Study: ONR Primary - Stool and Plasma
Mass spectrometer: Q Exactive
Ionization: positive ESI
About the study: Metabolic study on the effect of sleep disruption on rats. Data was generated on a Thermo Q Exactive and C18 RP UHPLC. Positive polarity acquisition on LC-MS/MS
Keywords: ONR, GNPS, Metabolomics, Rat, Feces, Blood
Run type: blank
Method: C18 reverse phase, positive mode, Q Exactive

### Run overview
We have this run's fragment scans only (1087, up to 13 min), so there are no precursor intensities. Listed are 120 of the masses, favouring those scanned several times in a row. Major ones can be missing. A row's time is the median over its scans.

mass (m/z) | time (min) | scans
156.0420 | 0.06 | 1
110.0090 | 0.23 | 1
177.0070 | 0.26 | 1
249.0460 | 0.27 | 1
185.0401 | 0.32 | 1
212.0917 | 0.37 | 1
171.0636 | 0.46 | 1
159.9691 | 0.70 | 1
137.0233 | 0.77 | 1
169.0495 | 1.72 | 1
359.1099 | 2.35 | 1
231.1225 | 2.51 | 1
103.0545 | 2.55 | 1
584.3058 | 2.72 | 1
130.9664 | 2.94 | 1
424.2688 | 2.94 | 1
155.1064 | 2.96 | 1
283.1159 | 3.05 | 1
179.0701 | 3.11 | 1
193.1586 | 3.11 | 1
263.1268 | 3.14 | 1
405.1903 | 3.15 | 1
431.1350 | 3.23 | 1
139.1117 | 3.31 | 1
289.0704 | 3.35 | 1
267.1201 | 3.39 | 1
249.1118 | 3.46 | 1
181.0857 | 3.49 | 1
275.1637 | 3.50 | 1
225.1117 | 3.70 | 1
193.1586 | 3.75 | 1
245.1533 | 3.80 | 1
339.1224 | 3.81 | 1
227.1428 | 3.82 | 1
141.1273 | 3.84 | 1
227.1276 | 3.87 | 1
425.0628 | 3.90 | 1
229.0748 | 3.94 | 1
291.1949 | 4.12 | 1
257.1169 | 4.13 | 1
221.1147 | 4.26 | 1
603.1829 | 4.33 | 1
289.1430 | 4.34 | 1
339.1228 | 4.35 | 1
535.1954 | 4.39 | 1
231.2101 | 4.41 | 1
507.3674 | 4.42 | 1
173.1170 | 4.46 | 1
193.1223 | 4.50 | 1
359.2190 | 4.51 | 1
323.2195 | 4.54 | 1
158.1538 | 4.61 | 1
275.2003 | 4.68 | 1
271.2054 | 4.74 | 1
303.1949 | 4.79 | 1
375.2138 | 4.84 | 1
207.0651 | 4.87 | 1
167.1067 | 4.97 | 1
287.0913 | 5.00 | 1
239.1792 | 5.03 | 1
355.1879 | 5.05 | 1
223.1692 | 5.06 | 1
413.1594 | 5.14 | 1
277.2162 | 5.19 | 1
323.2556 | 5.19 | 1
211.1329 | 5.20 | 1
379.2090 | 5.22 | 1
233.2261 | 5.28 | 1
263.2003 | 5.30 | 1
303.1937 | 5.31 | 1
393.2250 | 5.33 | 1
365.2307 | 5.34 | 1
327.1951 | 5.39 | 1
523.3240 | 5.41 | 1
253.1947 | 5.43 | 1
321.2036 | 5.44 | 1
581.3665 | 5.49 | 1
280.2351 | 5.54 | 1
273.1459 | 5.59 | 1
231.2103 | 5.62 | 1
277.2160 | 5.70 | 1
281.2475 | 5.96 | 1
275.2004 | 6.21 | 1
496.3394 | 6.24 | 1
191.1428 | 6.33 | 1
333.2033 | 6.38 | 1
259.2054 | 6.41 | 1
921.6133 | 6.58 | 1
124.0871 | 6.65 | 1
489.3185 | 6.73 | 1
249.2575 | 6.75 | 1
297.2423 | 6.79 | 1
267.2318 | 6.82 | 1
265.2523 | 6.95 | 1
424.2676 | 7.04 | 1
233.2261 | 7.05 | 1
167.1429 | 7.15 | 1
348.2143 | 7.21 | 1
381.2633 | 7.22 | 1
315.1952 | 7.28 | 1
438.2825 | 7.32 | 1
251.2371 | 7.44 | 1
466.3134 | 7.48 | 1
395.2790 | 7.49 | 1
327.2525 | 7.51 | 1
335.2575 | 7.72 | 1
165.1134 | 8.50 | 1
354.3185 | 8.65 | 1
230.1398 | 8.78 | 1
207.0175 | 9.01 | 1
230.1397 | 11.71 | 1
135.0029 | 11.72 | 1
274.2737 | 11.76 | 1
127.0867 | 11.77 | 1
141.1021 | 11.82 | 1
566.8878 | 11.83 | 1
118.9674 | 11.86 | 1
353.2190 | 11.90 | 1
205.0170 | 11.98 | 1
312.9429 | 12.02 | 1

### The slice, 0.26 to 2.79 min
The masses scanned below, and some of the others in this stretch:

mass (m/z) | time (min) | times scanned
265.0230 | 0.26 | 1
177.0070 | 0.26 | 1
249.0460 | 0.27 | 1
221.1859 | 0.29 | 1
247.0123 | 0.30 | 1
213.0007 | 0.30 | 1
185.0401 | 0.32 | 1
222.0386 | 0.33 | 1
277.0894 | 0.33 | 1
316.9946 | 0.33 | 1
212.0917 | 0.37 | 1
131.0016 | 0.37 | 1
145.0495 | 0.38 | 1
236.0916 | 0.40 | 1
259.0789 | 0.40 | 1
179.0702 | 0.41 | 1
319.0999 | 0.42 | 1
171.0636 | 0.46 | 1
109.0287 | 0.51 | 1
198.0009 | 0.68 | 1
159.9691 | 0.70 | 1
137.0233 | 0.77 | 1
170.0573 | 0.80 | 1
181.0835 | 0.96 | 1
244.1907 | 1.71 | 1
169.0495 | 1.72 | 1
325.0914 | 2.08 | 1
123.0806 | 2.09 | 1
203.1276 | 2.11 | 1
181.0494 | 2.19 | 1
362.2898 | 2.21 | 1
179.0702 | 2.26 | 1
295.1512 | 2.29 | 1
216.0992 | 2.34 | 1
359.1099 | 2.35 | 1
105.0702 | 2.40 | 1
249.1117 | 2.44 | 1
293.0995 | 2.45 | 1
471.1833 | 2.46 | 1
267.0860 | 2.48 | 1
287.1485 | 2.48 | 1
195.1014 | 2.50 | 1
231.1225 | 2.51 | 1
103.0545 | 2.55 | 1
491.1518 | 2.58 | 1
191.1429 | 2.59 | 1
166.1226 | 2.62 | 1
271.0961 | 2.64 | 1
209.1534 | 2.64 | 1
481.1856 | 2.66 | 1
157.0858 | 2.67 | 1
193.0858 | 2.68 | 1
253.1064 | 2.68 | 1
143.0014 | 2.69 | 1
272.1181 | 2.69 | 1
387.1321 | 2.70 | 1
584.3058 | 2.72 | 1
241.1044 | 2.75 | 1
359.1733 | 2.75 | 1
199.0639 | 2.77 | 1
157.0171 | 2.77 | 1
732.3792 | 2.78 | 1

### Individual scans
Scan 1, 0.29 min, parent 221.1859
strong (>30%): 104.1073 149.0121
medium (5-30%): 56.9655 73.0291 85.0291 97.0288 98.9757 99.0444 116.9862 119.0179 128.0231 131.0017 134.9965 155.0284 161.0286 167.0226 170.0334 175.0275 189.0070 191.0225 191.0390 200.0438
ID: Fragments with one fitting formula: 104.1073 C5H14NO+. Possible markers: 104.1073 (choline). No confident formula. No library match.

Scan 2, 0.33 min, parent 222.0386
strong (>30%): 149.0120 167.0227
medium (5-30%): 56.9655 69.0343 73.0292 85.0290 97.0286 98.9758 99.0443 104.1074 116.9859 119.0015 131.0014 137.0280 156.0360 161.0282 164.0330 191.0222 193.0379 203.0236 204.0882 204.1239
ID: Fragments with one fitting formula: 99.0443 C5H7O2+, 97.0286 C5H5O2+, 85.0290 C4H5O2+. No confident formula. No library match.

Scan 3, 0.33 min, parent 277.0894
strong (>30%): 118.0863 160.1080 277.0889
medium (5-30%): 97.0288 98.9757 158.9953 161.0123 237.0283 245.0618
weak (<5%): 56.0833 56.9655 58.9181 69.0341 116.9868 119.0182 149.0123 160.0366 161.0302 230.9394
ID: Ion formula probably C9H18NaO8+. Another ion of the same compound would help confirm this.

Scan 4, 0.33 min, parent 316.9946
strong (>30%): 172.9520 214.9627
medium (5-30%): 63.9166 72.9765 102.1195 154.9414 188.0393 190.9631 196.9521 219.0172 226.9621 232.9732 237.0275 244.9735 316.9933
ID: Reads as inorganic or metal-containing ion. Estimated probability 0.80.

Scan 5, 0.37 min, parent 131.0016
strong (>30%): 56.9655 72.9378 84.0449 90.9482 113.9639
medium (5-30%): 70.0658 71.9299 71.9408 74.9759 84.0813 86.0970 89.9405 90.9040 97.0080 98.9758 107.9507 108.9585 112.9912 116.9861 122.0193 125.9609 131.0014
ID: Reads as inorganic or metal-containing ion. Estimated probability 0.80.

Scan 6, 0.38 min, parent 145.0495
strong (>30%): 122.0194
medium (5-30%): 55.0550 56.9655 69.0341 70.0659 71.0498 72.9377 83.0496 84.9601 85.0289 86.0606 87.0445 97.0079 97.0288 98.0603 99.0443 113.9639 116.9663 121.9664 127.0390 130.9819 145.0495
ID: Ion formula probably C6H9O4+. Much of the strong signal is not assigned to this ion.

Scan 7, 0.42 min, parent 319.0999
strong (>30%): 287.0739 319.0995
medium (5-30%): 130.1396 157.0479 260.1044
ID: Ion formula probably C11H20NaO9+. Estimated probability 0.81.
Peak formulas, by exact mass:
  157.0479: C5H10NaO4+
  287.0739: C10H16NaO8+ loss of CH4O
  319.0995: C11H20NaO9+ precursor

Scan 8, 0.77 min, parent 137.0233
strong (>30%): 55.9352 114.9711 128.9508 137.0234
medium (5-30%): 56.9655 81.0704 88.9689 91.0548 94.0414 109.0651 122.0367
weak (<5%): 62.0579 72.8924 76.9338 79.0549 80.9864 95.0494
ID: Reads as inorganic or metal-containing ion. Estimated probability 0.80.

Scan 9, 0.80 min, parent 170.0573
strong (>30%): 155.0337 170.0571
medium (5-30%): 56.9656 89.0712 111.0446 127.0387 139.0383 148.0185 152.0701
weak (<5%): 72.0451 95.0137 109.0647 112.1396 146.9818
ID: Fragments with one fitting formula: 111.0446 C6H7O2+. No confident formula. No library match.

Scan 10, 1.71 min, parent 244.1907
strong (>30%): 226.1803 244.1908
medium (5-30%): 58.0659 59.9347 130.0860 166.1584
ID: Ion C13H26NO3+, likely [M+H]+ of C13H25NO3; structure open. Estimated probability 0.73.
Peak formulas, by exact mass:
  58.0659: C3H8N+
  130.0860: C6H12NO2+
  166.1584: C11H20N+ loss of C2H6O3
  226.1803: C13H24NO2+ loss of H2O
  244.1908: C13H26NO3+ precursor

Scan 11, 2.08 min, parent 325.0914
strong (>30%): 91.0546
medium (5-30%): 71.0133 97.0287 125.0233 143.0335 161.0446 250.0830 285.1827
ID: Ion formula probably C15H17O8+. Estimated probability 0.71.
Peak formulas, by exact mass:
  71.0133: C3H3O2+
  91.0546: C7H7+
  97.0287: C5H5O2+
  125.0233: C6H5O3+
  143.0335: C6H7O4+
  161.0446: C6H9O5+

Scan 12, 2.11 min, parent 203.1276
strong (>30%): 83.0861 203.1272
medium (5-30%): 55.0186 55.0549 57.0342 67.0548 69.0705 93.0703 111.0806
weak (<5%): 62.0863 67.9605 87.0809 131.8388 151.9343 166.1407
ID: Ion formula C10H19O4+; adduct and structure open. Estimated probability 1.00.
Peak formulas, by exact mass:
  55.0186: C3H3O+
  55.0549: C4H7+
  57.0342: C3H5O+
  67.0548: C5H7+
  69.0705: C5H9+
  83.0861: C6H11+
  87.0809: C5H11O+
  93.0703: C7H9+
  111.0806: C7H11O+ loss of C3H8O3
  203.1272: C10H19O4+ precursor
Possible structures (probability):
  O=C(CCCCCCO)OCC(O)CO as [M+H-H2O]+ (in silico), p=11%
  2,3-dihydroxypropyl hept-4-enoate, CCC=CCCC(=O)OCC(O)CO as [M+H]+, p=4%
  not listed, p=85%

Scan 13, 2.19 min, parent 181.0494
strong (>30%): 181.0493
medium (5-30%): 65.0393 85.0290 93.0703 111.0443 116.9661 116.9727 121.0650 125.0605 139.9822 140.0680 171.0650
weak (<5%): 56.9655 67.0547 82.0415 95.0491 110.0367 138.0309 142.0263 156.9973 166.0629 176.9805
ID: Ion formula C9H9O4+; adduct and structure open.

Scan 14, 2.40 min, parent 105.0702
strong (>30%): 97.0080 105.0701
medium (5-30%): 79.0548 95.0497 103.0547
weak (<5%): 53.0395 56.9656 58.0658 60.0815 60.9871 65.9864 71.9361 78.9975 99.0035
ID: Ion formula C8H9+; adduct and structure open.

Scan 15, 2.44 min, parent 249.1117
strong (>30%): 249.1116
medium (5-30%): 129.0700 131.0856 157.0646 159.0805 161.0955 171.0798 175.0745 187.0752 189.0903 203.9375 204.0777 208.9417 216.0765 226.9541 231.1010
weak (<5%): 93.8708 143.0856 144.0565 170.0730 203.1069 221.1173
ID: Ion formula C14H17O4+; adduct and structure open. Estimated probability 1.00.
Peak formulas, by exact mass:
  129.0700: C10H9+
  131.0856: C10H11+
  143.0856: C11H11+
  144.0565: C10H8O+•
  157.0646: C11H9O+ loss of C3H8O3
  159.0805: C11H11O+ loss of C3H6O3
  161.0955: C11H13O+ loss of C3H4O3
  170.0730: C12H10O+•
  171.0798: C12H11O+ loss of C2H6O3
  187.0752: C12H11O2+ loss of C2H6O2
  203.1069: C13H15O2+ loss of CH2O2
  204.0777: C12H12O3+•
  221.1173: C13H17O3+ loss of CO
  249.1116: C14H17O4+ precursor

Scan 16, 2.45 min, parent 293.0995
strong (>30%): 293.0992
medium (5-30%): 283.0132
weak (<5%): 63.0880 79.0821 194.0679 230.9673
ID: Ion formula probably C13H18NaO6+. Another ion of the same compound would help confirm this.

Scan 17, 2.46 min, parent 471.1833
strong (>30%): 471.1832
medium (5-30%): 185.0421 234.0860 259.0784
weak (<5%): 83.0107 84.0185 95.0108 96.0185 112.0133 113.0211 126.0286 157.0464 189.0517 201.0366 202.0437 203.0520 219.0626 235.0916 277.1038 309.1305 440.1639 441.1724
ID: Ion C20H32NaO11+, likely [M+Na]+ of C20H32O11; structure open. Estimated probability 1.00. Class: Benzene and substituted derivatives.
Peak formulas, by exact mass:
  83.0107: C2H4NaO2+
  95.0108: C3H4NaO2+
  113.0211: C3H6NaO3+
  185.0421: C6H10NaO5+
  189.0517: C9H10NaO3+
  201.0366: C6H10NaO6+
  219.0626: C10H12NaO4+
  234.0860: C11H15NaO4+•
  471.1832: C20H32NaO11+ precursor
Possible structures for C20H32O11 [M+Na]+ (probability):
  COc1cc(CCCO)cc(OC)c1OC(CO)COC1OC(CO)C(O)C(O)C1O (in silico), p=19%
  COc1cc(OC(CO)COC2OC(CO)C(O)C(O)C2O)c(OC)cc1CCCO, p=13%
  not listed, p=68%

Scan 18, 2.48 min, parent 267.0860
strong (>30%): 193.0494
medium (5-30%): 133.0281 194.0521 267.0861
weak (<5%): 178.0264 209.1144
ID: Ion C13H15O6+, likely [M+H]+ of C13H14O6; structure open. Estimated probability 0.99. Class: Coumarins and derivatives.
Peak formulas, by exact mass:
  133.0281: C8H5O2+
  193.0494: C10H9O4+ loss of C3H6O2
  267.0861: C13H15O6+ precursor
Possible structures for C13H14O6 [M+H]+ (probability):
  COc1cc2ccc(=O)oc2cc1OCC(O)CO (in silico), p=18%
  not listed, p=82%

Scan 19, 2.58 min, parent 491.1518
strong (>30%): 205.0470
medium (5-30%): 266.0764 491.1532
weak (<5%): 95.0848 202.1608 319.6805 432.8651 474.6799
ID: Ion C22H28NaO11+, likely [M+Na]+ of C22H28O11; structure open. This scan alone may not settle the call. Estimated probability 0.91.
Peak formulas, by exact mass:
  205.0470: C9H10NaO4+
  266.0764: C11H15NaO6+•
  491.1532: C22H28NaO11+ precursor
Possible structures for C22H28O11 [M+Na]+ (probability):
  COc1cc(C(=O)C(CO)Oc2c(OC)cc(C(O)C(O)CO)cc2OC)cc(OC)c1O (in silico), p=17%
  not listed, p=83%

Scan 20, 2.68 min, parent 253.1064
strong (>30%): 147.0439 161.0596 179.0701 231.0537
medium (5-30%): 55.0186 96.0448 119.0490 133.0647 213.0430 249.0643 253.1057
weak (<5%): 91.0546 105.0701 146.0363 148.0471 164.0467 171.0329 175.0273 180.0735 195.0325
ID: Ion C13H17O5+, likely [M+H]+ of C13H16O5; structure open. Estimated probability 0.85.
Peak formulas, by exact mass:
  55.0186: C3H3O+
  105.0701: C8H9+
  119.0490: C8H7O+
  133.0647: C9H9O+
  147.0439: C9H7O2+
  161.0596: C10H9O2+ loss of C3H8O3
  179.0701: C10H11O3+ loss of C3H6O2
  253.1057: C13H17O5+ precursor

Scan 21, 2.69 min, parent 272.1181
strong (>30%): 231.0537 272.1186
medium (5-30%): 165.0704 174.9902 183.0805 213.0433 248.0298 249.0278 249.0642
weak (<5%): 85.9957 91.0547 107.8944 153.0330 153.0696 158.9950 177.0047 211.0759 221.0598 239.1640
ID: Fragments with one fitting formula: 165.0704 C13H9+, 91.0547 C7H7+. No confident formula. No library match.

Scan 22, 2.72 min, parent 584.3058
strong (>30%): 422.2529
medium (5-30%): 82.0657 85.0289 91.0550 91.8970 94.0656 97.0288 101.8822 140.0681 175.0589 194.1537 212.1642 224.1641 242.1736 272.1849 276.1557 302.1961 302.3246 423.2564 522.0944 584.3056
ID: Fragments with one fitting formula: 97.0288 C5H5O2+, 94.0656 C6H8N+, 85.0289 C4H5O2+, 82.0657 C5H8N+. No confident formula. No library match.

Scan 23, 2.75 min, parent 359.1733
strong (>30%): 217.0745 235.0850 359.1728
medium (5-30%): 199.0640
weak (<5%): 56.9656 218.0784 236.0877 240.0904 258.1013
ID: Reads as metal adduct ion. Estimated probability 0.77.

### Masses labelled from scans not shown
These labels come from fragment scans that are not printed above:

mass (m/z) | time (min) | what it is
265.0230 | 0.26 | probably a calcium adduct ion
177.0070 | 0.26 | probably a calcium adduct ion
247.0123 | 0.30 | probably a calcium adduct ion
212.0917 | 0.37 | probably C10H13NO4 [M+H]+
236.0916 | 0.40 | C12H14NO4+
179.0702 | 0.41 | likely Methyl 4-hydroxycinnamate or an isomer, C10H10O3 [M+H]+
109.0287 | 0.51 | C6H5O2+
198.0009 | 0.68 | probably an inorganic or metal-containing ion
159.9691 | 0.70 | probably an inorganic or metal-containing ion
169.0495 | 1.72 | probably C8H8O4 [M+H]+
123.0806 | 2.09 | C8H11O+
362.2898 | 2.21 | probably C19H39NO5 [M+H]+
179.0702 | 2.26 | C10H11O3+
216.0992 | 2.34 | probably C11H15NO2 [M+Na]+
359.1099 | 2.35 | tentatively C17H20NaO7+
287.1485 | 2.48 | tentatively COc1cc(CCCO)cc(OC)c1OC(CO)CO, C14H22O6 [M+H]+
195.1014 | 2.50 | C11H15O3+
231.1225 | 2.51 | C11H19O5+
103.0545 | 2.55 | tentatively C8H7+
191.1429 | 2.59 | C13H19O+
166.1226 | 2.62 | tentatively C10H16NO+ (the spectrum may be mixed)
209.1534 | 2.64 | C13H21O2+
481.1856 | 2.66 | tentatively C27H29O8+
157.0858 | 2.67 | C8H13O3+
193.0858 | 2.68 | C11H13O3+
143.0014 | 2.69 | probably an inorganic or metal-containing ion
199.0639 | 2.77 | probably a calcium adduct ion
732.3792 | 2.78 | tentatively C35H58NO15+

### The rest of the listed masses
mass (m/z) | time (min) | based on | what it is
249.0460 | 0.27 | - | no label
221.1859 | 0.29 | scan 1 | no label
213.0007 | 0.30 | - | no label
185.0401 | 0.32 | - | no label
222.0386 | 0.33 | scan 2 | no label
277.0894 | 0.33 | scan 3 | tentatively C9H18NaO8+
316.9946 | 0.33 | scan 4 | probably an inorganic or metal-containing ion
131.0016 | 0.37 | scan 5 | probably an inorganic or metal-containing ion
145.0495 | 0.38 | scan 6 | tentatively C6H9O4+ (the spectrum may be mixed)
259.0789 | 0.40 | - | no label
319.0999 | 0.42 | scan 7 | tentatively C11H20NaO9+
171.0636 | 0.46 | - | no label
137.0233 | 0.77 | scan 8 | probably an inorganic or metal-containing ion
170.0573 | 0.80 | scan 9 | no label
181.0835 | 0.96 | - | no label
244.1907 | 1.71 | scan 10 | probably C13H25NO3 [M+H]+
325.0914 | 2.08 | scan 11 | tentatively C15H17O8+
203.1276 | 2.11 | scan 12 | C10H19O4+
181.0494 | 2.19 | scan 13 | probably C9H9O4+
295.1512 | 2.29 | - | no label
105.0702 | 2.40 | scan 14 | probably C8H9+
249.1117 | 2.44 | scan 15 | C14H17O4+
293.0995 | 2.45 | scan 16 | tentatively C13H18NaO6+
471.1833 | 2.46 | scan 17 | probably C20H32O11 [M+Na]+
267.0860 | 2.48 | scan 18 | probably C13H14O6 [M+H]+
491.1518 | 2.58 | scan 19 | probably C22H28O11 [M+Na]+
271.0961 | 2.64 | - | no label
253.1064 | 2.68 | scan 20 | probably C13H16O5 [M+H]+
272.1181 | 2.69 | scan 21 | no label
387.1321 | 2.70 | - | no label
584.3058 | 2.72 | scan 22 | no label
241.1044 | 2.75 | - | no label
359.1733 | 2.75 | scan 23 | probably a metal adduct ion
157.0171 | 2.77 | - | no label